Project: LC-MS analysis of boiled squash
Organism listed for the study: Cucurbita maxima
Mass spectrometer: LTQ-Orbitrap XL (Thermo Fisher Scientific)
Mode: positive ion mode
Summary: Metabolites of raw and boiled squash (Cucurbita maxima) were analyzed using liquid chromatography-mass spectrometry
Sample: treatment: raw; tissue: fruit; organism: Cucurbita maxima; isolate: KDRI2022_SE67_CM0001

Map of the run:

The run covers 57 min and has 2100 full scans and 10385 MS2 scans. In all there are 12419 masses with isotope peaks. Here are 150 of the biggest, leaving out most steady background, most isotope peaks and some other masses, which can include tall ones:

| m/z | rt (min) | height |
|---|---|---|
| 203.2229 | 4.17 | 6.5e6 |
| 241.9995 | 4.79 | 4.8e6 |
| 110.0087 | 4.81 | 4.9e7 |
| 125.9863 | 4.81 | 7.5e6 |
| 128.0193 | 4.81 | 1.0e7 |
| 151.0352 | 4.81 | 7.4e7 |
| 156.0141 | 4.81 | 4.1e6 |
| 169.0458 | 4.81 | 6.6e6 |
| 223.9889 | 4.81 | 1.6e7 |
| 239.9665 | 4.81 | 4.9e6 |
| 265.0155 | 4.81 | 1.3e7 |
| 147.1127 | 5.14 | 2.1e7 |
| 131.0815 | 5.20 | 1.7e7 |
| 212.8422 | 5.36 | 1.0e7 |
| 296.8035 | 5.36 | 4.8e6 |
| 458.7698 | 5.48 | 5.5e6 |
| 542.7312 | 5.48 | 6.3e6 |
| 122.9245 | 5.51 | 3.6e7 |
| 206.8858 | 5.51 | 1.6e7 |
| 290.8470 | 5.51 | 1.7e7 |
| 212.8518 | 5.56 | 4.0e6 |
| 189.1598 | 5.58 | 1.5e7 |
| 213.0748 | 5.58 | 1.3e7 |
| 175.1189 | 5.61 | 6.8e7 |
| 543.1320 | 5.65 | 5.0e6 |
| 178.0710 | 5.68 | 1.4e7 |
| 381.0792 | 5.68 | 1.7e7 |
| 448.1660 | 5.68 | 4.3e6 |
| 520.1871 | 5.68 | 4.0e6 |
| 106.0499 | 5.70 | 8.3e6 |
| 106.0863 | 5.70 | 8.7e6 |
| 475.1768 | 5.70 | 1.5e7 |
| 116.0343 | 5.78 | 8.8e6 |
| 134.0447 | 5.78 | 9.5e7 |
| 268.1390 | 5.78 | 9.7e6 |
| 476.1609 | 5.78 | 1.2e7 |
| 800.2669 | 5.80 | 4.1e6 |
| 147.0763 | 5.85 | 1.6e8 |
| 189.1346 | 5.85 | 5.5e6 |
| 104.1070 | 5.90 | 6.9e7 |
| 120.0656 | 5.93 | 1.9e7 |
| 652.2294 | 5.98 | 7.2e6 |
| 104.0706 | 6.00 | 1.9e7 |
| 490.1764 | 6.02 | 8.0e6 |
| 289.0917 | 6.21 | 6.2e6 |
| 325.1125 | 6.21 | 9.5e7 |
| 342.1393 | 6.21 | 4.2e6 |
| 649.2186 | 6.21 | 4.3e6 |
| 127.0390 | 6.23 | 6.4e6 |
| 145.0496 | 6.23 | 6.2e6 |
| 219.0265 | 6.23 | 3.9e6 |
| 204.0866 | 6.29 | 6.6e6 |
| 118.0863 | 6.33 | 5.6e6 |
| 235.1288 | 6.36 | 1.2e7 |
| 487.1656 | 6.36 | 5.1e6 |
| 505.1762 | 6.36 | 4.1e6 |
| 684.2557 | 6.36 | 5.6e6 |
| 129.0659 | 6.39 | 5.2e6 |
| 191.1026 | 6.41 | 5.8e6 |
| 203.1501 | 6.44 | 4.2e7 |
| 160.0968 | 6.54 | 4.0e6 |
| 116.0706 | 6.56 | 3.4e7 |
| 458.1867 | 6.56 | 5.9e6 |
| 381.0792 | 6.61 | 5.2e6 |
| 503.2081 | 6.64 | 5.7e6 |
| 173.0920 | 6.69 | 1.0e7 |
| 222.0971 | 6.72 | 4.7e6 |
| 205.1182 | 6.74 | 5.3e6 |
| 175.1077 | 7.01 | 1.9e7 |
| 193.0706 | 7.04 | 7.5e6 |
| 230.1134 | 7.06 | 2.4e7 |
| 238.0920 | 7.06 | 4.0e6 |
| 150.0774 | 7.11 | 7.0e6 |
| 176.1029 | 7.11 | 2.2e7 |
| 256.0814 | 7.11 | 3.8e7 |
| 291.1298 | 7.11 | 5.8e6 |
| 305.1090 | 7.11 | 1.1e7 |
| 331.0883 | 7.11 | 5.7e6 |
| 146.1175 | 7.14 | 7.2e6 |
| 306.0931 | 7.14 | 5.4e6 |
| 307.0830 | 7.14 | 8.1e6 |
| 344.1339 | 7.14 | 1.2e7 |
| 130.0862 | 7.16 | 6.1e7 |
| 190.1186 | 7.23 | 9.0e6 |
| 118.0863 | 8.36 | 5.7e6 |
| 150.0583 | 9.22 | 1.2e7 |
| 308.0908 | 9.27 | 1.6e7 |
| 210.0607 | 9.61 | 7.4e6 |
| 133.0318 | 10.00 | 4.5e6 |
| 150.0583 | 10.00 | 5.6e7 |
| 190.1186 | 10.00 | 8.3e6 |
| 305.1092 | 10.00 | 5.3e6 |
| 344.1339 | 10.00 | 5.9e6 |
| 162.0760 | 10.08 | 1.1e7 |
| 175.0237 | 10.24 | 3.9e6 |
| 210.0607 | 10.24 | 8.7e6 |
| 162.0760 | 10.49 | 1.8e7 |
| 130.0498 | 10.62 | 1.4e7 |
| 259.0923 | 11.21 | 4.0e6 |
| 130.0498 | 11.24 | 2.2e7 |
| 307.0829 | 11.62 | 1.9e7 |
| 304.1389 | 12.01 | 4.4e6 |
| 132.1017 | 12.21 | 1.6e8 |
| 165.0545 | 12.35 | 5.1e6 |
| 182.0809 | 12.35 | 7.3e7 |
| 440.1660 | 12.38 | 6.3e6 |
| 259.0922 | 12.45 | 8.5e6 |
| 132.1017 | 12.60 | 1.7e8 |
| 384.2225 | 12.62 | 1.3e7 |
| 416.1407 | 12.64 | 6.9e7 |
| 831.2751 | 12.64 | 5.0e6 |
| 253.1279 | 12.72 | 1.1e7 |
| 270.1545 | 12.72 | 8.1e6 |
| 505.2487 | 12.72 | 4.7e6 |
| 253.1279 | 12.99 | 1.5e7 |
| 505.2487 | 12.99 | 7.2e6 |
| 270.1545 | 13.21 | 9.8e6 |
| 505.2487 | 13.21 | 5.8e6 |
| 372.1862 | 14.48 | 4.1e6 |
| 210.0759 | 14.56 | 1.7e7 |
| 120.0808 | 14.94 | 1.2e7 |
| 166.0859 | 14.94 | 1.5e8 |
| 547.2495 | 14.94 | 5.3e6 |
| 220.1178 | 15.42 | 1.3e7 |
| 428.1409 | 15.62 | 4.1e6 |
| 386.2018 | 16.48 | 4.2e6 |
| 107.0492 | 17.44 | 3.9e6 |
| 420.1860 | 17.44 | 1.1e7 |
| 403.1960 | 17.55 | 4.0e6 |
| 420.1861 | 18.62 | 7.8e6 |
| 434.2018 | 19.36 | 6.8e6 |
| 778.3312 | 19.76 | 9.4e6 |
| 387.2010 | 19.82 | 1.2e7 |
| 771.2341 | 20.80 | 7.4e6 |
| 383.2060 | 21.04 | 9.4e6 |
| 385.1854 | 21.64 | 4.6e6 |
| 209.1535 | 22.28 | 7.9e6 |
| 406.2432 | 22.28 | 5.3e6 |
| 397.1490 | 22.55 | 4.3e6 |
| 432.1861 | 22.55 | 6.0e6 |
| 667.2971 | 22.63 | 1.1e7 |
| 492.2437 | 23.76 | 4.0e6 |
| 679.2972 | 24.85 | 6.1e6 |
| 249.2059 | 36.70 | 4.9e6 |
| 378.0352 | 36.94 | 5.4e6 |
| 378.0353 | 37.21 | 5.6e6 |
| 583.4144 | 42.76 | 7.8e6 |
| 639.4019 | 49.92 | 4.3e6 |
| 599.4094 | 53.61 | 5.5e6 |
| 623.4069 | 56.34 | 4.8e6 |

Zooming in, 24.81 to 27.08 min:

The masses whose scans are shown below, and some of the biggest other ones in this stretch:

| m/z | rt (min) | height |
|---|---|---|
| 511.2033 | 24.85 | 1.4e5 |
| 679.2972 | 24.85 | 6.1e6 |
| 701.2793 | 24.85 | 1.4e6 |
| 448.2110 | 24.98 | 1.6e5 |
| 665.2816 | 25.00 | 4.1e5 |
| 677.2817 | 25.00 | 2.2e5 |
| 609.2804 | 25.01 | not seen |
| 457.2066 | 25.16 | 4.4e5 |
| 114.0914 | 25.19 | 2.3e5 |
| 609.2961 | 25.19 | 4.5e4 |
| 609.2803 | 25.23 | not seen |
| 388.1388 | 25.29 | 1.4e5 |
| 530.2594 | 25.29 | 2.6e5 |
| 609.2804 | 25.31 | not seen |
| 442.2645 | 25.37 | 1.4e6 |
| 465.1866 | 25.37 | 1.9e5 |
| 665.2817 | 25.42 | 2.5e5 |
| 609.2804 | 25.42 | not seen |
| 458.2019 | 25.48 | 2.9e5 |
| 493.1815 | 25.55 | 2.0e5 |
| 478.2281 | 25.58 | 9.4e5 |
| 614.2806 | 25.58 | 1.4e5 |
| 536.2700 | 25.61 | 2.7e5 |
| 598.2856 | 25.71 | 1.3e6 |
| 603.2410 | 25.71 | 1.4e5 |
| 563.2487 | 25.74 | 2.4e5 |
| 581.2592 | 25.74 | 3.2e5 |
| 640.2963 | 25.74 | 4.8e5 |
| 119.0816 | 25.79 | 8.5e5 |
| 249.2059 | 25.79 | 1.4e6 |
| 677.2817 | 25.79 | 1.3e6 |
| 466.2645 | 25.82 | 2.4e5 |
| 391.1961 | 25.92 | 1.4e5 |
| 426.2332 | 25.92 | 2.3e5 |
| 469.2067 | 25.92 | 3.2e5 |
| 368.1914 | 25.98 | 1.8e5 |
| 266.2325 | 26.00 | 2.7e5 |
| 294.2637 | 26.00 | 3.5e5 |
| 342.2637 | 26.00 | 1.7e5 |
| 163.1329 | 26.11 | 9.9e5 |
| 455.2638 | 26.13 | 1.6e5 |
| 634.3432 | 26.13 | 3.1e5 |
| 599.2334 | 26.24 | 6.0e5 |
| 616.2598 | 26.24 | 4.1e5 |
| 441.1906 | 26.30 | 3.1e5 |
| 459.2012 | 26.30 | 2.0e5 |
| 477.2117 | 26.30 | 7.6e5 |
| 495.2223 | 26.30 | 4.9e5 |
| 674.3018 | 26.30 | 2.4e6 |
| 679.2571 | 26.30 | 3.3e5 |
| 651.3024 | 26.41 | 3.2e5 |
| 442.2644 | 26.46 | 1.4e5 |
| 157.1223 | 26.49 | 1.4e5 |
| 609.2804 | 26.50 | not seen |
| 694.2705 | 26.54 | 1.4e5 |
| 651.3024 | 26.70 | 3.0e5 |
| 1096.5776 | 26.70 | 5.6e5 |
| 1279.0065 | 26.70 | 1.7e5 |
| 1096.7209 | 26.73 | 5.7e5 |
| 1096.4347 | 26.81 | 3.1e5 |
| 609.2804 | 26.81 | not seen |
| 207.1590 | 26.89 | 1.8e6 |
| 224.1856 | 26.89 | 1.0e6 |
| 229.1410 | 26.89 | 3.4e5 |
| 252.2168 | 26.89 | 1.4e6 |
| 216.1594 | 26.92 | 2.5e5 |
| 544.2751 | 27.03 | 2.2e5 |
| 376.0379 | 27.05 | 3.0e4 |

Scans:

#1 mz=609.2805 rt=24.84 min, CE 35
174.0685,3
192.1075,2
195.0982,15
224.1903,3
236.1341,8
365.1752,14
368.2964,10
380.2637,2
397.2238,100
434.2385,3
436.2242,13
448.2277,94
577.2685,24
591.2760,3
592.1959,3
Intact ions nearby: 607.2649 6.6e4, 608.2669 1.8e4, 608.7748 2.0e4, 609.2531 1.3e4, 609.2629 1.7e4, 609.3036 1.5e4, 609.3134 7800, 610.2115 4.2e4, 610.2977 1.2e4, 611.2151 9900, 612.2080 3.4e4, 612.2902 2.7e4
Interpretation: [M+H]+ of C33H40N2O9; best candidate, uncertain: Reserpine, COC(=O)C1C2CC3c4[nH]c5cc(OC)ccc5c4CCN3CC2CC(OC(=O)c2cc(OC)c(OC)c(OC)c2)C1OC. This scan alone may not settle the call.
Assigned peaks: m/z 195.0982 C6H15N2O5+ | m/z 365.1752 C23H25O4+ | m/z 448.2277 C31H30NO2+
Structure candidates for C33H40N2O9 [M+H]+, most likely first: Reserpine, COC(=O)C1C2CC3c4[nH]c5cc(OC)ccc5c4CCN3CC2CC(OC(=O)c2cc(OC)c(OC)c(OC)c2)C1OC: 0.58 | Methoserpidine, COC(=O)C1C2CC3c4[nH]c5ccc(OC)cc5c4CCN3CC2CC(OC(=O)c2cc(OC)c(OC)c(OC)c2)C1OC: 0.16 | something else: 0.26

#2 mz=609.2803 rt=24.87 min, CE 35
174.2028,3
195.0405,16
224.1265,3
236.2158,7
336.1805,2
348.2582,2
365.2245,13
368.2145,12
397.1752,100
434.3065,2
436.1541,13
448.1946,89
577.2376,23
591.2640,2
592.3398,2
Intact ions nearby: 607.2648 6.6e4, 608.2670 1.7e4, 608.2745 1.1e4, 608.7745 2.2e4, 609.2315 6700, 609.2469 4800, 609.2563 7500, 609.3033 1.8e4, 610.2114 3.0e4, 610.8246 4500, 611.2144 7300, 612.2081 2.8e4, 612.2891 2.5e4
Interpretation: Tentatively Reserpine, COC(=O)C1C2CC3c4[nH]c5cc(OC)ccc5c4CCN3CC2CC(OC(=O)c2cc(OC)c(OC)c(OC)c2)C1OC or a related isomer (C33H40N2O9, [M+H]+).
Assigned peaks: m/z 195.0405 C8H7N2O4+ | m/z 397.1752 C22H25N2O5+
Structure candidates for C33H40N2O9 [M+H]+, most likely first: Reserpine, COC(=O)C1C2CC3c4[nH]c5cc(OC)ccc5c4CCN3CC2CC(OC(=O)c2cc(OC)c(OC)c(OC)c2)C1OC: 0.44 | Methoserpidine, COC(=O)C1C2CC3c4[nH]c5ccc(OC)cc5c4CCN3CC2CC(OC(=O)c2cc(OC)c(OC)c(OC)c2)C1OC: 0.03 | something else: 0.53

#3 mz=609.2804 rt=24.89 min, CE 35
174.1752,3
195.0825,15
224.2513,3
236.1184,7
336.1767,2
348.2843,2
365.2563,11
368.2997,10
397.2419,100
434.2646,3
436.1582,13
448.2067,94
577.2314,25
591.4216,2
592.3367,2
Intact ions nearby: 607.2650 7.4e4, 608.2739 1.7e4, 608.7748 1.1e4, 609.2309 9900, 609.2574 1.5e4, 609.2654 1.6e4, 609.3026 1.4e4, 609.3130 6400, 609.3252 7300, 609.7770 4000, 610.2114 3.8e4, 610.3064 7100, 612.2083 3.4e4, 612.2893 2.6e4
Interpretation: Tentative composition C33H41N2O9+. This scan alone may not settle the call.
Assigned peaks: m/z 436.1582 C21H26NO9+

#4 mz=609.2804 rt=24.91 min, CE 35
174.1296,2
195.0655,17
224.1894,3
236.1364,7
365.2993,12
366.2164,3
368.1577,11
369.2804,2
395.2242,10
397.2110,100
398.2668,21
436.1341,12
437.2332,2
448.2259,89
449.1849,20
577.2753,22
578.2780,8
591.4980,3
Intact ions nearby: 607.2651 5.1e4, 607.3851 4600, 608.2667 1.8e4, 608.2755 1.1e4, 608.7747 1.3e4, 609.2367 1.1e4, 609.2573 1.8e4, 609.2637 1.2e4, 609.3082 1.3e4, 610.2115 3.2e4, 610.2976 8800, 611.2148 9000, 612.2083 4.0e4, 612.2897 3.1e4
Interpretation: [M+H]+ of C33H40N2O9; best candidate, uncertain: Reserpine, COC(=O)C1C2CC3c4[nH]c5cc(OC)ccc5c4CCN3CC2CC(OC(=O)c2cc(OC)c(OC)c(OC)c2)C1OC.
Assigned peaks: m/z 195.0655 C10H11O4+ | m/z 397.2110 C23H29N2O4+ | m/z 398.2668 C25H36NO3+ | m/z 448.2259 C31H30NO2+
Structure candidates for C33H40N2O9 [M+H]+, most likely first: Reserpine, COC(=O)C1C2CC3c4[nH]c5cc(OC)ccc5c4CCN3CC2CC(OC(=O)c2cc(OC)c(OC)c(OC)c2)C1OC: 0.56 | Methoserpidine, COC(=O)C1C2CC3c4[nH]c5ccc(OC)cc5c4CCN3CC2CC(OC(=O)c2cc(OC)c(OC)c(OC)c2)C1OC: 0.17 | something else: 0.27

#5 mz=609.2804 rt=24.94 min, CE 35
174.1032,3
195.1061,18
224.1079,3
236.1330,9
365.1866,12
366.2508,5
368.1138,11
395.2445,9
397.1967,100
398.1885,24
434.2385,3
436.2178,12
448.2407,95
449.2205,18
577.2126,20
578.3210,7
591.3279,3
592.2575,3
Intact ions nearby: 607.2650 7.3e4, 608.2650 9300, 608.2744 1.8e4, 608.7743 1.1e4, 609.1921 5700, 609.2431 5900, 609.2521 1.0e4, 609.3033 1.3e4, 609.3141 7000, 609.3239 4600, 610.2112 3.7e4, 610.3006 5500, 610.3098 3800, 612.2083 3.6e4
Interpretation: [M+H]+ of C33H40N2O9; best candidate, uncertain: Reserpine, COC(=O)C1C2CC3c4[nH]c5cc(OC)ccc5c4CCN3CC2CC(OC(=O)c2cc(OC)c(OC)c(OC)c2)C1OC. This scan alone may not settle the call.
Assigned peaks: m/z 368.1138 C20H18NO6+ | m/z 398.1885 C30H24N+
Structure candidates for C33H40N2O9 [M+H]+, most likely first: Reserpine, COC(=O)C1C2CC3c4[nH]c5cc(OC)ccc5c4CCN3CC2CC(OC(=O)c2cc(OC)c(OC)c(OC)c2)C1OC: 0.52 | Methoserpidine, COC(=O)C1C2CC3c4[nH]c5ccc(OC)cc5c4CCN3CC2CC(OC(=O)c2cc(OC)c(OC)c(OC)c2)C1OC: 0.12 | something else: 0.36

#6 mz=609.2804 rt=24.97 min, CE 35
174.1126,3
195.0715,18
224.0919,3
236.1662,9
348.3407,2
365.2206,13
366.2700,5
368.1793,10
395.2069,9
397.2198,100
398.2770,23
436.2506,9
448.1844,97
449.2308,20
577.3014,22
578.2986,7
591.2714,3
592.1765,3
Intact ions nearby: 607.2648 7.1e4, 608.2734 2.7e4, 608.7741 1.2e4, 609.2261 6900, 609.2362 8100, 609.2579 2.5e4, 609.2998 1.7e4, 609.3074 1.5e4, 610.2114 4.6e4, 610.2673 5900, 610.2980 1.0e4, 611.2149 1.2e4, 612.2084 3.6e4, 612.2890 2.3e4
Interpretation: Tentative composition C33H41N2O9+.

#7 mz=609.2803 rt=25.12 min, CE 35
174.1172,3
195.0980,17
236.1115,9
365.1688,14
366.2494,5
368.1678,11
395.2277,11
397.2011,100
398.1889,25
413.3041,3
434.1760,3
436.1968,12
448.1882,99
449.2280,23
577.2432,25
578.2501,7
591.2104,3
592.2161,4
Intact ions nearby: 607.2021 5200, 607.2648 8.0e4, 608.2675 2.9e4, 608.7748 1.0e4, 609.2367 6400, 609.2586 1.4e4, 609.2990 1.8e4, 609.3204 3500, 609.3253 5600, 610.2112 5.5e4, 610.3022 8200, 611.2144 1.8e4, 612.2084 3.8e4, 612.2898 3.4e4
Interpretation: [M+H]+ of C33H40N2O9; best candidate, uncertain: Reserpine, COC(=O)C1C2CC3c4[nH]c5cc(OC)ccc5c4CCN3CC2CC(OC(=O)c2cc(OC)c(OC)c(OC)c2)C1OC.
Assigned peaks: m/z 195.0980 C6H15N2O5+ | m/z 236.1115 C9H18NO6+ | m/z 365.1688 C18H25N2O6+ | m/z 397.2011 C24H29O5+ | m/z 398.1889 C30H24N+ | m/z 436.1968 C22H30NO8+
Structure candidates for C33H40N2O9 [M+H]+, most likely first: Reserpine, COC(=O)C1C2CC3c4[nH]c5cc(OC)ccc5c4CCN3CC2CC(OC(=O)c2cc(OC)c(OC)c(OC)c2)C1OC: 0.62 | something else: 0.38

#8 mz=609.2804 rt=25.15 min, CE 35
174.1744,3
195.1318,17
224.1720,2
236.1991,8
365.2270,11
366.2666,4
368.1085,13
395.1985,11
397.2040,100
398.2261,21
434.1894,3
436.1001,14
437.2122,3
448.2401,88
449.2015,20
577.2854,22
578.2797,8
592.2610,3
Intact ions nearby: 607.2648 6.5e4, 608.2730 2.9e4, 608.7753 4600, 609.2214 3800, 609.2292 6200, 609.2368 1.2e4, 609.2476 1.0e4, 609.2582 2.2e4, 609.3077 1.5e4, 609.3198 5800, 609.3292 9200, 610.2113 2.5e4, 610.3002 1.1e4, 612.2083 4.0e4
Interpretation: [M+H]+ of C33H40N2O9; best candidate, uncertain: Reserpine, COC(=O)C1C2CC3c4[nH]c5cc(OC)ccc5c4CCN3CC2CC(OC(=O)c2cc(OC)c(OC)c(OC)c2)C1OC. This scan alone may not settle the call.
Assigned peaks: m/z 236.1991 C15H26NO+ | m/z 436.1001 C23H18NO8+
Structure candidates for C33H40N2O9 [M+H]+, most likely first: Reserpine, COC(=O)C1C2CC3c4[nH]c5cc(OC)ccc5c4CCN3CC2CC(OC(=O)c2cc(OC)c(OC)c(OC)c2)C1OC: 0.51 | Methoserpidine, COC(=O)C1C2CC3c4[nH]c5ccc(OC)cc5c4CCN3CC2CC(OC(=O)c2cc(OC)c(OC)c(OC)c2)C1OC: 0.13 | something else: 0.36

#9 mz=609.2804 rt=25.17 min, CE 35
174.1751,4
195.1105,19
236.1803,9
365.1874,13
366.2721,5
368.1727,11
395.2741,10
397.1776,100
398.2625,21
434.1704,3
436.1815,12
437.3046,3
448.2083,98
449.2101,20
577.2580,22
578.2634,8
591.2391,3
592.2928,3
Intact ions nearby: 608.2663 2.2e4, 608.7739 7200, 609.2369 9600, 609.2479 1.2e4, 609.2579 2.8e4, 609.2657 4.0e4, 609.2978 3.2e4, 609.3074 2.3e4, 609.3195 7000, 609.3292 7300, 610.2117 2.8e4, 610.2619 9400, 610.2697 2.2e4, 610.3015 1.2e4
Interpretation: [M+H]+ of C33H40N2O9; best candidate, uncertain: Reserpine, COC(=O)C1C2CC3c4[nH]c5cc(OC)ccc5c4CCN3CC2CC(OC(=O)c2cc(OC)c(OC)c(OC)c2)C1OC. This scan alone may not settle the call.
Assigned peaks: m/z 395.2741 C30H35+ | m/z 577.2580 C32H37N2O8+ (loss of CH4O)
Structure candidates for C33H40N2O9 [M+H]+, most likely first: Reserpine, COC(=O)C1C2CC3c4[nH]c5cc(OC)ccc5c4CCN3CC2CC(OC(=O)c2cc(OC)c(OC)c(OC)c2)C1OC: 0.52 | Methoserpidine, COC(=O)C1C2CC3c4[nH]c5ccc(OC)cc5c4CCN3CC2CC(OC(=O)c2cc(OC)c(OC)c(OC)c2)C1OC: 0.16 | something else: 0.32

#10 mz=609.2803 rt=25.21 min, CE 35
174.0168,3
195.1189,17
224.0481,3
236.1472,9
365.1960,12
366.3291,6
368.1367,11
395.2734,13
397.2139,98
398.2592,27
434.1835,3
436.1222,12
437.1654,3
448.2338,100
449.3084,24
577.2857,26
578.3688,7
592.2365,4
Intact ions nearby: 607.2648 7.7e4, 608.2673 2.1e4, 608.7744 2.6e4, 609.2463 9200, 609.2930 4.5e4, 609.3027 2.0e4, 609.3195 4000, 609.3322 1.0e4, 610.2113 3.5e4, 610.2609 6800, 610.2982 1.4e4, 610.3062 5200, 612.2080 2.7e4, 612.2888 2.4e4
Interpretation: [M+H]+ of C33H40N2O9; best candidate, uncertain: Reserpine, COC(=O)C1C2CC3c4[nH]c5cc(OC)ccc5c4CCN3CC2CC(OC(=O)c2cc(OC)c(OC)c(OC)c2)C1OC.
Assigned peaks: m/z 236.1472 C10H22NO5+ | m/z 365.1960 C20H29O6+ | m/z 395.2734 C30H35+ | m/z 448.2338 C24H34NO7+ | m/z 449.3084 C30H41O3+
Structure candidates for C33H40N2O9 [M+H]+, most likely first: Reserpine, COC(=O)C1C2CC3c4[nH]c5cc(OC)ccc5c4CCN3CC2CC(OC(=O)c2cc(OC)c(OC)c(OC)c2)C1OC: 0.56 | Methoserpidine, COC(=O)C1C2CC3c4[nH]c5ccc(OC)cc5c4CCN3CC2CC(OC(=O)c2cc(OC)c(OC)c(OC)c2)C1OC: 0.06 | something else: 0.38

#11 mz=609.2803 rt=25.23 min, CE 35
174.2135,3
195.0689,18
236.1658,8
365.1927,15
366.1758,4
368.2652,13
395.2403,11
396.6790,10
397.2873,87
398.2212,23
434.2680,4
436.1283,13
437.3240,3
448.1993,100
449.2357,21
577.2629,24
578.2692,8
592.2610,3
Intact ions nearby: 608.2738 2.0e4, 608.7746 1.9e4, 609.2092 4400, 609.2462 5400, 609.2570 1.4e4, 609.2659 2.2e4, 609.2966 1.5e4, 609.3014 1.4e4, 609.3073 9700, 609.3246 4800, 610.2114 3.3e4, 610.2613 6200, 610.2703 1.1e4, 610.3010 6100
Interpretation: [M+H]+ of C33H40N2O9; best candidate, uncertain: Reserpine, COC(=O)C1C2CC3c4[nH]c5cc(OC)ccc5c4CCN3CC2CC(OC(=O)c2cc(OC)c(OC)c(OC)c2)C1OC.
Assigned peaks: m/z 236.1658 C14H22NO2+ | m/z 366.1758 C15H28NO9+
Structure candidates for C33H40N2O9 [M+H]+, most likely first: Reserpine, COC(=O)C1C2CC3c4[nH]c5cc(OC)ccc5c4CCN3CC2CC(OC(=O)c2cc(OC)c(OC)c(OC)c2)C1OC: 0.56 | Methoserpidine, COC(=O)C1C2CC3c4[nH]c5ccc(OC)cc5c4CCN3CC2CC(OC(=O)c2cc(OC)c(OC)c(OC)c2)C1OC: 0.26 | something else: 0.18

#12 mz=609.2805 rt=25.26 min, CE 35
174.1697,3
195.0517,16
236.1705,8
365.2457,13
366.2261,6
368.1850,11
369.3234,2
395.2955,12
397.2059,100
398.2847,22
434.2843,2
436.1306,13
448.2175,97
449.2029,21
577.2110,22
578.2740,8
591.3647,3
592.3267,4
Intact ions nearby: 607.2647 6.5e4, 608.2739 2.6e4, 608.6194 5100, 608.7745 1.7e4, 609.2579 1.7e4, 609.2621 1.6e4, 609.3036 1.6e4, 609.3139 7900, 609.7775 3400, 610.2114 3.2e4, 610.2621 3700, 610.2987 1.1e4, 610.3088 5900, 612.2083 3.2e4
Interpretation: [M+H]+ of C33H40N2O9; best candidate, uncertain: Reserpine, COC(=O)C1C2CC3c4[nH]c5cc(OC)ccc5c4CCN3CC2CC(OC(=O)c2cc(OC)c(OC)c(OC)c2)C1OC.
Assigned peaks: m/z 195.0517 C6H11O7+ | m/z 366.2261 C20H32NO5+ | m/z 368.1850 C22H26NO4+ | m/z 398.2847 C29H36N+
Structure candidates for C33H40N2O9 [M+H]+, most likely first: Reserpine, COC(=O)C1C2CC3c4[nH]c5cc(OC)ccc5c4CCN3CC2CC(OC(=O)c2cc(OC)c(OC)c(OC)c2)C1OC: 0.62 | something else: 0.38

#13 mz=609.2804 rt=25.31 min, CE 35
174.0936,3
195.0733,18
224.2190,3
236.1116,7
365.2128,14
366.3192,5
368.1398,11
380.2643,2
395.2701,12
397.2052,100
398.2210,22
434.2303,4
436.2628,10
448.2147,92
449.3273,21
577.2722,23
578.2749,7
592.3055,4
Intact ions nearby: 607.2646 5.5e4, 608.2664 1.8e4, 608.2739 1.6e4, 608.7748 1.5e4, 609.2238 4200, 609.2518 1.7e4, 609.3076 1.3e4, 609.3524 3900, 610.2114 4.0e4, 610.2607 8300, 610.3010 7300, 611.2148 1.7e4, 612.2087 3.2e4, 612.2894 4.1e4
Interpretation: [M+H]+ of C33H40N2O9; best candidate, uncertain: Reserpine, COC(=O)C1C2CC3c4[nH]c5cc(OC)ccc5c4CCN3CC2CC(OC(=O)c2cc(OC)c(OC)c(OC)c2)C1OC.
Assigned peaks: m/z 236.1116 C9H18NO6+ | m/z 365.2128 C24H29O3+ | m/z 436.2628 C31H34NO+
Structure candidates for C33H40N2O9 [M+H]+, most likely first: Reserpine, COC(=O)C1C2CC3c4[nH]c5cc(OC)ccc5c4CCN3CC2CC(OC(=O)c2cc(OC)c(OC)c(OC)c2)C1OC: 0.56 | Methoserpidine, COC(=O)C1C2CC3c4[nH]c5ccc(OC)cc5c4CCN3CC2CC(OC(=O)c2cc(OC)c(OC)c(OC)c2)C1OC: 0.20 | something else: 0.24

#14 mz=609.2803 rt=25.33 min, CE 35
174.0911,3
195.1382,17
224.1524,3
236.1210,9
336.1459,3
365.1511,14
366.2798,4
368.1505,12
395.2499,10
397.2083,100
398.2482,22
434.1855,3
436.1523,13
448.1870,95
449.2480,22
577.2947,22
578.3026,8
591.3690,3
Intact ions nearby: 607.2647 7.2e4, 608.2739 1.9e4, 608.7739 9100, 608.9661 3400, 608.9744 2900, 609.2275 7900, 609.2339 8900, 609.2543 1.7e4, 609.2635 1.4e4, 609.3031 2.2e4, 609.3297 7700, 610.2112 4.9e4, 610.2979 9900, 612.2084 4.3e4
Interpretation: [M+H]+ of C33H40N2O9; best candidate, uncertain: Reserpine, COC(=O)C1C2CC3c4[nH]c5cc(OC)ccc5c4CCN3CC2CC(OC(=O)c2cc(OC)c(OC)c(OC)c2)C1OC.
Assigned peaks: m/z 195.1382 C12H19O2+ | m/z 365.1511 C21H21N2O4+ | m/z 366.2798 C25H36NO+ | m/z 368.1505 C21H22NO5+ | m/z 395.2499 C28H31N2+ | m/z 398.2482 C28H32NO+
Structure candidates for C33H40N2O9 [M+H]+, most likely first: Reserpine, COC(=O)C1C2CC3c4[nH]c5cc(OC)ccc5c4CCN3CC2CC(OC(=O)c2cc(OC)c(OC)c(OC)c2)C1OC: 0.56 | Methoserpidine, COC(=O)C1C2CC3c4[nH]c5ccc(OC)cc5c4CCN3CC2CC(OC(=O)c2cc(OC)c(OC)c(OC)c2)C1OC: 0.20 | COc1ccc2c3c([nH]c2c1)C1CC2C(CC(OC(=O)c4cc(OC)c(OC)c(OC)c4)C(OC)C2OC(C)=O)CN1CC3: 0.03 | something else: 0.21

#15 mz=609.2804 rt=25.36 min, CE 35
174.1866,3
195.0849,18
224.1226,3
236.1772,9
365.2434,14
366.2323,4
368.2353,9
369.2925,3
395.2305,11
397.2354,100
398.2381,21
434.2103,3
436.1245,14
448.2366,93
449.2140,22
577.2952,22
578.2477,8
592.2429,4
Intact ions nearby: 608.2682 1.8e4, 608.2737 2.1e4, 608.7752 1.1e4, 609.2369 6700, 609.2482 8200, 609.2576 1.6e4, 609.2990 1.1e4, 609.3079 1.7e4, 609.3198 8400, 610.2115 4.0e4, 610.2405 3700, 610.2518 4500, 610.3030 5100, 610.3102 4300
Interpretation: [M+H]+ of C33H40N2O9; best candidate, uncertain: Reserpine, COC(=O)C1C2CC3c4[nH]c5cc(OC)ccc5c4CCN3CC2CC(OC(=O)c2cc(OC)c(OC)c(OC)c2)C1OC. This scan alone may not settle the call.
Assigned peaks: m/z 195.0849 C7H15O6+ | m/z 365.2434 C20H33N2O4+ | m/z 368.2353 C27H30N+
Structure candidates for C33H40N2O9 [M+H]+, most likely first: Reserpine, COC(=O)C1C2CC3c4[nH]c5cc(OC)ccc5c4CCN3CC2CC(OC(=O)c2cc(OC)c(OC)c(OC)c2)C1OC: 0.51 | Methoserpidine, COC(=O)C1C2CC3c4[nH]c5ccc(OC)cc5c4CCN3CC2CC(OC(=O)c2cc(OC)c(OC)c(OC)c2)C1OC: 0.18 | COC(=O)C1=C(OC)C(OC(=O)c2cc(OC)c(OC)c(OC)c2)CC2CN3CCC4c5ccc(OC)cc5NC4C3CC12: 0.03 | something else: 0.28

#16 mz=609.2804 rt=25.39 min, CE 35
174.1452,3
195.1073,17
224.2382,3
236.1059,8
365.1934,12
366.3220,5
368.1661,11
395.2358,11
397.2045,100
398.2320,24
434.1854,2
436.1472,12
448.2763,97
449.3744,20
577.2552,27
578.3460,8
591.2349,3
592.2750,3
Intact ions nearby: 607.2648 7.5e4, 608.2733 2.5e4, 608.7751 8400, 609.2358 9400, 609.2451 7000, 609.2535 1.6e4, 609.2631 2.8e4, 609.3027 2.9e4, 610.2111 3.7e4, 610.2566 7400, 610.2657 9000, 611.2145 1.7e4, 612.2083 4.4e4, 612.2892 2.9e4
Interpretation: [M+H]+ of C33H40N2O9; best candidate, uncertain: Reserpine, COC(=O)C1C2CC3c4[nH]c5cc(OC)ccc5c4CCN3CC2CC(OC(=O)c2cc(OC)c(OC)c(OC)c2)C1OC.
Assigned peaks: m/z 236.1059 C16H14NO+ | m/z 368.1661 C25H22NO2+ | m/z 398.2320 C24H32NO4+ | m/z 577.2552 C32H37N2O8+ (loss of CH4O)
Structure candidates for C33H40N2O9 [M+H]+, most likely first: Reserpine, COC(=O)C1C2CC3c4[nH]c5cc(OC)ccc5c4CCN3CC2CC(OC(=O)c2cc(OC)c(OC)c(OC)c2)C1OC: 0.56 | Methoserpidine, COC(=O)C1C2CC3c4[nH]c5ccc(OC)cc5c4CCN3CC2CC(OC(=O)c2cc(OC)c(OC)c(OC)c2)C1OC: 0.13 | something else: 0.31

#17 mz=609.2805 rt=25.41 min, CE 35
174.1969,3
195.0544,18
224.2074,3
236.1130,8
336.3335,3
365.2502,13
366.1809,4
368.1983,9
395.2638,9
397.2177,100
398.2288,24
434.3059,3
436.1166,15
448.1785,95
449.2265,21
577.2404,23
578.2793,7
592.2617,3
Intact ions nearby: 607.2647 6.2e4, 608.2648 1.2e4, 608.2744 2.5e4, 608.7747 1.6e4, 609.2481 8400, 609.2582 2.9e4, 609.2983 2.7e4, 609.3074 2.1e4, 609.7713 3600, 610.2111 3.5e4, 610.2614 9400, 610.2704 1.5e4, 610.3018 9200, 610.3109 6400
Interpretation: Tentative composition C33H41N2O9+. Class: Corynanthean-type alkaloids.
Assigned peaks: m/z 195.0544 C12H7N2O+ | m/z 236.1130 C9H18NO6+ | m/z 448.1785 C26H26NO6+

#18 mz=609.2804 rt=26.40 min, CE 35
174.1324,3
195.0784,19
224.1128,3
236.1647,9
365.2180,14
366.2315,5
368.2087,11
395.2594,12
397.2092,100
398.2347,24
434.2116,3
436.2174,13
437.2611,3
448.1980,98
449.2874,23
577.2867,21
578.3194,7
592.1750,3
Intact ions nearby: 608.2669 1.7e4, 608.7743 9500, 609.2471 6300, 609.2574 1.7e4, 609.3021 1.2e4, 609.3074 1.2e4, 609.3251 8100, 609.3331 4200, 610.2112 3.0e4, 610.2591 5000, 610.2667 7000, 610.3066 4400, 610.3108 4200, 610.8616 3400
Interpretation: [M+H]+ of C33H40N2O9; best candidate, uncertain: Reserpine, COC(=O)C1C2CC3c4[nH]c5cc(OC)ccc5c4CCN3CC2CC(OC(=O)c2cc(OC)c(OC)c(OC)c2)C1OC.
Assigned peaks: m/z 236.1647 C14H22NO2+ | m/z 365.2180 C17H33O8+ | m/z 368.2087 C19H30NO6+ | m/z 395.2594 C26H35O3+ | m/z 448.1980 C23H30NO8+
Structure candidates for C33H40N2O9 [M+H]+, most likely first: Reserpine, COC(=O)C1C2CC3c4[nH]c5cc(OC)ccc5c4CCN3CC2CC(OC(=O)c2cc(OC)c(OC)c(OC)c2)C1OC: 0.56 | something else: 0.44

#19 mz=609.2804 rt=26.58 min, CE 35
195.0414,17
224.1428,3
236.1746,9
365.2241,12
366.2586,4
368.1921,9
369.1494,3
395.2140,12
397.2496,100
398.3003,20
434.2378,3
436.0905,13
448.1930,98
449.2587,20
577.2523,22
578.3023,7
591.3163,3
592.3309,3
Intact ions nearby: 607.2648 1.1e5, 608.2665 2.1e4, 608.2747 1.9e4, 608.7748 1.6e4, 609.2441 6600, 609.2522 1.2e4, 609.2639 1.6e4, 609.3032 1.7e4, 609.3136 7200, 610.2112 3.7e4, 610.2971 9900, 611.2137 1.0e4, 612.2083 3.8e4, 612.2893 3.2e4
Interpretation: [M+H]+ of C33H40N2O9; best candidate, uncertain: Reserpine, COC(=O)C1C2CC3c4[nH]c5cc(OC)ccc5c4CCN3CC2CC(OC(=O)c2cc(OC)c(OC)c(OC)c2)C1OC. This scan alone may not settle the call.
Assigned peaks: m/z 195.0414 C8H7N2O4+ | m/z 368.1921 C15H30NO9+ | m/z 449.2587 C31H33N2O+ | m/z 577.2523 C32H37N2O8+ (loss of CH4O)
Structure candidates for C33H40N2O9 [M+H]+, most likely first: Reserpine, COC(=O)C1C2CC3c4[nH]c5cc(OC)ccc5c4CCN3CC2CC(OC(=O)c2cc(OC)c(OC)c(OC)c2)C1OC: 0.51 | Methoserpidine, COC(=O)C1C2CC3c4[nH]c5ccc(OC)cc5c4CCN3CC2CC(OC(=O)c2cc(OC)c(OC)c(OC)c2)C1OC: 0.12 | something else: 0.37

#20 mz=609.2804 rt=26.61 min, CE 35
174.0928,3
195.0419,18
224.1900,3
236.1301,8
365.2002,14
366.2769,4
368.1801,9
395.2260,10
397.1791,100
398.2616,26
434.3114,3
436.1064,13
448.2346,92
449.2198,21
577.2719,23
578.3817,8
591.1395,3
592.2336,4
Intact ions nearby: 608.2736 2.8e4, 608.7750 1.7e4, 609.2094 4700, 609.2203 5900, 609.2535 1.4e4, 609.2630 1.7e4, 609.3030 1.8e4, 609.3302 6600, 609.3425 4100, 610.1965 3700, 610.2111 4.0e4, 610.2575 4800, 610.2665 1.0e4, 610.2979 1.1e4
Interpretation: [M+H]+ of C33H40N2O9; best candidate, uncertain: Reserpine, COC(=O)C1C2CC3c4[nH]c5cc(OC)ccc5c4CCN3CC2CC(OC(=O)c2cc(OC)c(OC)c(OC)c2)C1OC. This scan alone may not settle the call.
Assigned peaks: m/z 195.0419 C8H7N2O4+ | m/z 365.2002 C26H25N2+ | m/z 366.2769 C25H36NO+ | m/z 436.1064 C23H18NO8+ | m/z 448.2346 C24H34NO7+
Structure candidates for C33H40N2O9 [M+H]+, most likely first: Reserpine, COC(=O)C1C2CC3c4[nH]c5cc(OC)ccc5c4CCN3CC2CC(OC(=O)c2cc(OC)c(OC)c(OC)c2)C1OC: 0.51 | Methoserpidine, COC(=O)C1C2CC3c4[nH]c5ccc(OC)cc5c4CCN3CC2CC(OC(=O)c2cc(OC)c(OC)c(OC)c2)C1OC: 0.12 | something else: 0.37

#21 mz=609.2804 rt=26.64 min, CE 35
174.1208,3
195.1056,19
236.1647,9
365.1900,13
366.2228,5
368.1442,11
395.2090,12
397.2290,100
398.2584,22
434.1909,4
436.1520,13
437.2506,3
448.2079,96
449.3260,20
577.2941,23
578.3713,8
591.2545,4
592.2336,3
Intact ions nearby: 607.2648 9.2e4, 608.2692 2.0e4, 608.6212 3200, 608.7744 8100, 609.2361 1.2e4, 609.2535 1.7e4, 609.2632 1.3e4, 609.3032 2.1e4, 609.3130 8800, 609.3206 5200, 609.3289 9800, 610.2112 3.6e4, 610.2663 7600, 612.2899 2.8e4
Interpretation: [M+H]+ of C33H40N2O9; best candidate, uncertain: Reserpine, COC(=O)C1C2CC3c4[nH]c5cc(OC)ccc5c4CCN3CC2CC(OC(=O)c2cc(OC)c(OC)c(OC)c2)C1OC. This scan alone may not settle the call.
Assigned peaks: m/z 236.1647 C14H22NO2+ | m/z 366.2228 C27H28N+ | m/z 397.2290 C27H29N2O+
Structure candidates for C33H40N2O9 [M+H]+, most likely first: Reserpine, COC(=O)C1C2CC3c4[nH]c5cc(OC)ccc5c4CCN3CC2CC(OC(=O)c2cc(OC)c(OC)c(OC)c2)C1OC: 0.52 | Methoserpidine, COC(=O)C1C2CC3c4[nH]c5ccc(OC)cc5c4CCN3CC2CC(OC(=O)c2cc(OC)c(OC)c(OC)c2)C1OC: 0.10 | something else: 0.38

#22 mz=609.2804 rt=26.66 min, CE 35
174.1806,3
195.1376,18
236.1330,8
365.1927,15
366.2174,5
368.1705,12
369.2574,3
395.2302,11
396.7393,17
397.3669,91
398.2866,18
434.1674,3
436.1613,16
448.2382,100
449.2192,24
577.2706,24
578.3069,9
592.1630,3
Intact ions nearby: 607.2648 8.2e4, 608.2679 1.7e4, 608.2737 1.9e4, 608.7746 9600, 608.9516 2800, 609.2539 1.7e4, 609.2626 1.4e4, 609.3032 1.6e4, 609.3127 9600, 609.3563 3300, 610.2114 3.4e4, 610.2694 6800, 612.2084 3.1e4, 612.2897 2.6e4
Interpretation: Tentative composition C33H41N2O9+. This scan alone may not settle the call.
Assigned peaks: m/z 195.1376 C12H19O2+ | m/z 368.1705 C18H26NO7+ | m/z 398.2866 C29H36N+ | m/z 436.1613 C21H26NO9+
Structure candidates for C33H40N2O9 [M+H]+, most likely first: Reserpine, COC(=O)C1C2CC3c4[nH]c5cc(OC)ccc5c4CCN3CC2CC(OC(=O)c2cc(OC)c(OC)c(OC)c2)C1OC: 0.26 | Methoserpidine, COC(=O)C1C2CC3c4[nH]c5ccc(OC)cc5c4CCN3CC2CC(OC(=O)c2cc(OC)c(OC)c(OC)c2)C1OC: 0.17 | COC(=O)C1C2CC3c4[nH]c5cc(CO)ccc5c4CCN3CC2CC(OC(=O)c2cc(OC)c(OC)c(OC)c2)C1OC: 0.03 | COC(=O)C1C2CC3C4N=c5cc(OC)ccc5=C4CCN3CC2CC(OC(=O)c2cc(OC)c(OC)c(OC)c2)C1OC: 0.03 | something else: 0.51

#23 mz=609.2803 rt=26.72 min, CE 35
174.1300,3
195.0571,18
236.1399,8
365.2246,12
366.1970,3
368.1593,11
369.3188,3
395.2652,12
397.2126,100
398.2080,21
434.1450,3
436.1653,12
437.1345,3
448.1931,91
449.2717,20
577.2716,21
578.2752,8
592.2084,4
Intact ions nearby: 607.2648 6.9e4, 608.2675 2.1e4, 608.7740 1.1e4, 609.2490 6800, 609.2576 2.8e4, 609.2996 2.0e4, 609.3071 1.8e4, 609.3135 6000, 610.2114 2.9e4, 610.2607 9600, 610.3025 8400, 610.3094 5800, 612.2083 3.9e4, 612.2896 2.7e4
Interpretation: [M+H]+ of C33H40N2O9; best candidate, uncertain: Reserpine, COC(=O)C1C2CC3c4[nH]c5cc(OC)ccc5c4CCN3CC2CC(OC(=O)c2cc(OC)c(OC)c(OC)c2)C1OC.
Assigned peaks: m/z 195.0571 C12H7N2O+
Structure candidates for C33H40N2O9 [M+H]+, most likely first: Reserpine, COC(=O)C1C2CC3c4[nH]c5cc(OC)ccc5c4CCN3CC2CC(OC(=O)c2cc(OC)c(OC)c(OC)c2)C1OC: 0.56 | Methoserpidine, COC(=O)C1C2CC3c4[nH]c5ccc(OC)cc5c4CCN3CC2CC(OC(=O)c2cc(OC)c(OC)c(OC)c2)C1OC: 0.04 | something else: 0.40

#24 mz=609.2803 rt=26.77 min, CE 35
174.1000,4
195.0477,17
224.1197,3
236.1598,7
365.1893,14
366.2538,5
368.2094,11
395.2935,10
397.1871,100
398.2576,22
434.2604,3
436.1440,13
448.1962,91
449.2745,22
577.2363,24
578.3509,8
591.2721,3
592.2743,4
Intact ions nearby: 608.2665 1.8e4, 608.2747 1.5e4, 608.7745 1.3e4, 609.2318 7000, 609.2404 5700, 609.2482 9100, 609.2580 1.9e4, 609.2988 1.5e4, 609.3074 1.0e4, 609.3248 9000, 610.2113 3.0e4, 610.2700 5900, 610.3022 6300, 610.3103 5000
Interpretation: [M+H]+ of C33H40N2O9; best candidate, uncertain: Reserpine, COC(=O)C1C2CC3c4[nH]c5cc(OC)ccc5c4CCN3CC2CC(OC(=O)c2cc(OC)c(OC)c(OC)c2)C1OC. This scan alone may not settle the call.
Assigned peaks: m/z 448.1962 C23H30NO8+
Structure candidates for C33H40N2O9 [M+H]+, most likely first: Reserpine, COC(=O)C1C2CC3c4[nH]c5cc(OC)ccc5c4CCN3CC2CC(OC(=O)c2cc(OC)c(OC)c(OC)c2)C1OC: 0.58 | something else: 0.42

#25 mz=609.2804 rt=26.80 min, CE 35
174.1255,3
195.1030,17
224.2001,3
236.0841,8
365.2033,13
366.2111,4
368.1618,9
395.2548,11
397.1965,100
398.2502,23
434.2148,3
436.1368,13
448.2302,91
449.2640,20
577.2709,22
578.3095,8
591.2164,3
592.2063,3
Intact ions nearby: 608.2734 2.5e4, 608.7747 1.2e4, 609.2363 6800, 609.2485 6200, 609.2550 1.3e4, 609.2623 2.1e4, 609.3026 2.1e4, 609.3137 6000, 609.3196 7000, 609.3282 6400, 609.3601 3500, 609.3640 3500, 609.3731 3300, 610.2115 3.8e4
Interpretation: [M+H]+ of C33H40N2O9; best candidate, uncertain: Reserpine, COC(=O)C1C2CC3c4[nH]c5cc(OC)ccc5c4CCN3CC2CC(OC(=O)c2cc(OC)c(OC)c(OC)c2)C1OC. This scan alone may not settle the call.
Assigned peaks: m/z 195.1030 C11H15O3+ | m/z 365.2033 C26H25N2+ | m/z 366.2111 C16H32NO8+ | m/z 436.1368 C24H22NO7+
Structure candidates for C33H40N2O9 [M+H]+, most likely first: Reserpine, COC(=O)C1C2CC3c4[nH]c5cc(OC)ccc5c4CCN3CC2CC(OC(=O)c2cc(OC)c(OC)c(OC)c2)C1OC: 0.50 | Methoserpidine, COC(=O)C1C2CC3c4[nH]c5ccc(OC)cc5c4CCN3CC2CC(OC(=O)c2cc(OC)c(OC)c(OC)c2)C1OC: 0.18 | COC(=O)C1=C(OC)C(OC(=O)c2cc(OC)c(OC)c(OC)c2)CC2CN3CCC4c5ccc(OC)cc5NC4C3CC12: 0.03 | COC(=O)C1C2CC3C4N=c5cc(OC)ccc5=C4CCN3CC2CC(OC(=O)c2cc(OC)c(OC)c(OC)c2)C1OC: 0.03 | something else: 0.26

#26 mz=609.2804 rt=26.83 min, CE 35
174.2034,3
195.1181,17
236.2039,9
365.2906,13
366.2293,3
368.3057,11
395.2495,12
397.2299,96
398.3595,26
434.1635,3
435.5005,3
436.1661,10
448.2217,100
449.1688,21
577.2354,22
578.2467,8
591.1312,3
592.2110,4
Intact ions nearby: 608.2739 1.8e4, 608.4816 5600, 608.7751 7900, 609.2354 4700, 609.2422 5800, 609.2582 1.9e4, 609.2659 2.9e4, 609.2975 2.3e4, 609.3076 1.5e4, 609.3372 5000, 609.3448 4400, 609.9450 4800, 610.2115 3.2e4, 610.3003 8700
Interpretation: [M+H]+ of C33H40N2O9; best candidate, uncertain: Reserpine, COC(=O)C1C2CC3c4[nH]c5cc(OC)ccc5c4CCN3CC2CC(OC(=O)c2cc(OC)c(OC)c(OC)c2)C1OC. This scan alone may not settle the call.
Assigned peaks: m/z 195.1181 C15H15+ | m/z 395.2495 C28H31N2+ | m/z 449.1688 C25H25N2O6+
Structure candidates for C33H40N2O9 [M+H]+, most likely first: Reserpine, COC(=O)C1C2CC3c4[nH]c5cc(OC)ccc5c4CCN3CC2CC(OC(=O)c2cc(OC)c(OC)c(OC)c2)C1OC: 0.51 | Methoserpidine, COC(=O)C1C2CC3c4[nH]c5ccc(OC)cc5c4CCN3CC2CC(OC(=O)c2cc(OC)c(OC)c(OC)c2)C1OC: 0.18 | COC(=O)C1=C(OC)C(OC(=O)c2cc(OC)c(OC)c(OC)c2)CC2CN3CCC4c5ccc(OC)cc5NC4C3CC12: 0.03 | COC(=O)C1C2CC3C4N=c5cc(OC)ccc5=C4CCN3CC2CC(OC(=O)c2cc(OC)c(OC)c(OC)c2)C1OC: 0.03 | something else: 0.25

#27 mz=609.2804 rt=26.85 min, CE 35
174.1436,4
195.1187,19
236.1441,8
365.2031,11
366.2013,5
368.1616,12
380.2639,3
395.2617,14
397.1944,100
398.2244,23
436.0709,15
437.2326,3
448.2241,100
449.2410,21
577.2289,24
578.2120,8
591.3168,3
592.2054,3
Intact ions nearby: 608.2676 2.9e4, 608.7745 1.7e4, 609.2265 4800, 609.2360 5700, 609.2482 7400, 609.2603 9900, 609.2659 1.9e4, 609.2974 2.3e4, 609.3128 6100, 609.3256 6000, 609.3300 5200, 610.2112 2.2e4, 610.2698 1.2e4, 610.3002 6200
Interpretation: [M+H]+ of C33H40N2O9; best candidate, uncertain: Reserpine, COC(=O)C1C2CC3c4[nH]c5cc(OC)ccc5c4CCN3CC2CC(OC(=O)c2cc(OC)c(OC)c(OC)c2)C1OC. This scan alone may not settle the call.
Assigned peaks: m/z 195.1187 C15H15+ | m/z 236.1441 C17H18N+ | m/z 365.2031 C26H25N2+ | m/z 449.2410 C27H33N2O4+
Structure candidates for C33H40N2O9 [M+H]+, most likely first: Reserpine, COC(=O)C1C2CC3c4[nH]c5cc(OC)ccc5c4CCN3CC2CC(OC(=O)c2cc(OC)c(OC)c(OC)c2)C1OC: 0.51 | Methoserpidine, COC(=O)C1C2CC3c4[nH]c5ccc(OC)cc5c4CCN3CC2CC(OC(=O)c2cc(OC)c(OC)c(OC)c2)C1OC: 0.18 | COC(=O)C1=C(OC)C(OC(=O)c2cc(OC)c(OC)c(OC)c2)CC2CN3CCC4c5ccc(OC)cc5NC4C3CC12: 0.03 | COC(=O)C1C2CC3C4N=c5cc(OC)ccc5=C4CCN3CC2CC(OC(=O)c2cc(OC)c(OC)c(OC)c2)C1OC: 0.03 | something else: 0.25

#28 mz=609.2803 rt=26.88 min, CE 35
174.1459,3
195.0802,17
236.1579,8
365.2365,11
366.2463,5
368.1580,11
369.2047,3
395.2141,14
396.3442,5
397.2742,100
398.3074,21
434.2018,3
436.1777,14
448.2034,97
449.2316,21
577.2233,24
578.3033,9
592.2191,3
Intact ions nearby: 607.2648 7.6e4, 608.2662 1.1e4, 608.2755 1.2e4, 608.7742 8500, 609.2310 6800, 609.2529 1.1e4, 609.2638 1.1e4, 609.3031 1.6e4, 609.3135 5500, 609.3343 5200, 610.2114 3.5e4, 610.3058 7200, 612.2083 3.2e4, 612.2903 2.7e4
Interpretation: [M+H]+ of C33H40N2O9; best candidate, uncertain: Reserpine, COC(=O)C1C2CC3c4[nH]c5cc(OC)ccc5c4CCN3CC2CC(OC(=O)c2cc(OC)c(OC)c(OC)c2)C1OC. This scan alone may not settle the call.
Assigned peaks: m/z 195.0802 C14H11O+ | m/z 397.2742 C26H37O3+ | m/z 436.1777 C25H26NO6+
Structure candidates for C33H40N2O9 [M+H]+, most likely first: Reserpine, COC(=O)C1C2CC3c4[nH]c5cc(OC)ccc5c4CCN3CC2CC(OC(=O)c2cc(OC)c(OC)c(OC)c2)C1OC: 0.52 | Methoserpidine, COC(=O)C1C2CC3c4[nH]c5ccc(OC)cc5c4CCN3CC2CC(OC(=O)c2cc(OC)c(OC)c(OC)c2)C1OC: 0.09 | something else: 0.39

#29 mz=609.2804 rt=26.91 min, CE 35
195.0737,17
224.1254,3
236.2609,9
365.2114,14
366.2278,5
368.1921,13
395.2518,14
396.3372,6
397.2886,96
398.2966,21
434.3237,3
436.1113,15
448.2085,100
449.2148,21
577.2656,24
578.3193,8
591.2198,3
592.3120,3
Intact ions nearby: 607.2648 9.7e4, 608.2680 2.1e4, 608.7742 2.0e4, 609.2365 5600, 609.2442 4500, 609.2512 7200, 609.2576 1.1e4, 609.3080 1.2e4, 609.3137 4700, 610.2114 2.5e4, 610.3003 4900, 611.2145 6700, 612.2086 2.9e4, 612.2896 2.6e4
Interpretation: [M+H]+ of C33H40N2O9; best candidate, uncertain: Reserpine, COC(=O)C1C2CC3c4[nH]c5cc(OC)ccc5c4CCN3CC2CC(OC(=O)c2cc(OC)c(OC)c(OC)c2)C1OC. This scan alone may not settle the call.
Assigned peaks: m/z 365.2114 C24H29O3+ | m/z 366.2278 C20H32NO5+ | m/z 368.1921 C15H30NO9+
Structure candidates for C33H40N2O9 [M+H]+, most likely first: Reserpine, COC(=O)C1C2CC3c4[nH]c5cc(OC)ccc5c4CCN3CC2CC(OC(=O)c2cc(OC)c(OC)c(OC)c2)C1OC: 0.52 | Methoserpidine, COC(=O)C1C2CC3c4[nH]c5ccc(OC)cc5c4CCN3CC2CC(OC(=O)c2cc(OC)c(OC)c(OC)c2)C1OC: 0.09 | something else: 0.39

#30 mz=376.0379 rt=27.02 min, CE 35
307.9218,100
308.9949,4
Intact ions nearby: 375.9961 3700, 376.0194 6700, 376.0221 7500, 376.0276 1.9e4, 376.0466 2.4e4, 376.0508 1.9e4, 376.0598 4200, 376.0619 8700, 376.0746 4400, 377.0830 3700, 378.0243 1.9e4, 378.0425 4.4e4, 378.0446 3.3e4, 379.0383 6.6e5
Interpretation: Composition C15H17Cl3N3O2+; not identified further. This scan alone may not settle the call. Much of the strong signal is not assigned to this ion.

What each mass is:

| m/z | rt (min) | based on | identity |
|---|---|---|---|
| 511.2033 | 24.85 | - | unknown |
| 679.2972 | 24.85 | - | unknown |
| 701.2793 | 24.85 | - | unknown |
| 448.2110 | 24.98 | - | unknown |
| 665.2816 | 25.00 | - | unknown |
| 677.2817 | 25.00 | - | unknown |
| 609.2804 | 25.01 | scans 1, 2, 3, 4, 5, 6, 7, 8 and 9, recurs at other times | tentatively Reserpine, C33H40N2O9 [M+H]+, often an added standard (not in the survey scan, so doubtful) (perhaps background, or a peak's tail) |
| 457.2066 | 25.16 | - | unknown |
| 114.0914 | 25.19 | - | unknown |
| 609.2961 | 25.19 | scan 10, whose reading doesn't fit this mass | unknown |
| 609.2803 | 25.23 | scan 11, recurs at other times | tentatively Reserpine, C33H40N2O9 [M+H]+, often an added standard (not in the survey scan, so doubtful) (perhaps background, or a peak's tail) |
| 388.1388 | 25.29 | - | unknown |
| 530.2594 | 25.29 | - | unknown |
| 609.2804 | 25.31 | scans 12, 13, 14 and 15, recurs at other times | tentatively Reserpine, C33H40N2O9 [M+H]+, often an added standard (not in the survey scan, so doubtful) (perhaps background, or a peak's tail) |
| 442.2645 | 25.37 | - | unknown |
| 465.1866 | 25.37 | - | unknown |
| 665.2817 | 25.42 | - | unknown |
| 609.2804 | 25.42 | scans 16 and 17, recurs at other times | tentatively Reserpine, C33H40N2O9 [M+H]+, often an added standard (not in the survey scan, so doubtful) (perhaps background, or a peak's tail) |
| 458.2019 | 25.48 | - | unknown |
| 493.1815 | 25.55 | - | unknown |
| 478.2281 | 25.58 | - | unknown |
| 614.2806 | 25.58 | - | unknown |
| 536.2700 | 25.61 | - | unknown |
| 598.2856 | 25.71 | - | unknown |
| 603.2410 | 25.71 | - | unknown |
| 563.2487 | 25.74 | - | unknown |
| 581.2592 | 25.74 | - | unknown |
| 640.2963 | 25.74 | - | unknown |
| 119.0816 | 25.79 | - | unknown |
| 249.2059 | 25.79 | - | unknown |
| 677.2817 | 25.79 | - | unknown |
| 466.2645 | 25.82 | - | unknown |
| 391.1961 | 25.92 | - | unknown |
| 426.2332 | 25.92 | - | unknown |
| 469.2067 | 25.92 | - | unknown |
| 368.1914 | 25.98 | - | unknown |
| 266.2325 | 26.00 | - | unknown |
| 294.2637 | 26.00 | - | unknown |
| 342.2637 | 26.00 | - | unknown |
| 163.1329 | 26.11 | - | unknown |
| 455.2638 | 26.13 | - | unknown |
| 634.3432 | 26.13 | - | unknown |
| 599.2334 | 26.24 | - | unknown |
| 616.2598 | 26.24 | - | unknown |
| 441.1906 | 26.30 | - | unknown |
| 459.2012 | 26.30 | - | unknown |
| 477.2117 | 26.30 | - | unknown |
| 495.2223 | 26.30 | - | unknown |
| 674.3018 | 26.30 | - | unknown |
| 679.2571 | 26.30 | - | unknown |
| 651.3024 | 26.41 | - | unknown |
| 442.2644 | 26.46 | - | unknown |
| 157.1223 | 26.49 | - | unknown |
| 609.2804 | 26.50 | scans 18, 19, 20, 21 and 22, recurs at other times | tentatively Reserpine, C33H40N2O9 [M+H]+, often an added standard (not in the survey scan, so doubtful) (perhaps background, or a peak's tail) |
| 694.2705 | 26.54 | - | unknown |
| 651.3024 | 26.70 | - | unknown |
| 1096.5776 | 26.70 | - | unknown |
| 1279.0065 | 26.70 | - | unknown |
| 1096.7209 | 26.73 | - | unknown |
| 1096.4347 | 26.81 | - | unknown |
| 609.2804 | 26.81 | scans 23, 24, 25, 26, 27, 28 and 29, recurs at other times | tentatively Reserpine, C33H40N2O9 [M+H]+, often an added standard (not in the survey scan, so doubtful) (perhaps background, or a peak's tail) |
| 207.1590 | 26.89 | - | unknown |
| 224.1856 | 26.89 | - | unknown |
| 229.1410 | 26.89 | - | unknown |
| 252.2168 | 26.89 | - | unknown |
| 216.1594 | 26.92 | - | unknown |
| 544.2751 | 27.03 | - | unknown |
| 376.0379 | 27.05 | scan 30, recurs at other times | probably C15H17Cl3N3O2+ (the spectrum may be mixed) (perhaps background, or a peak's tail) |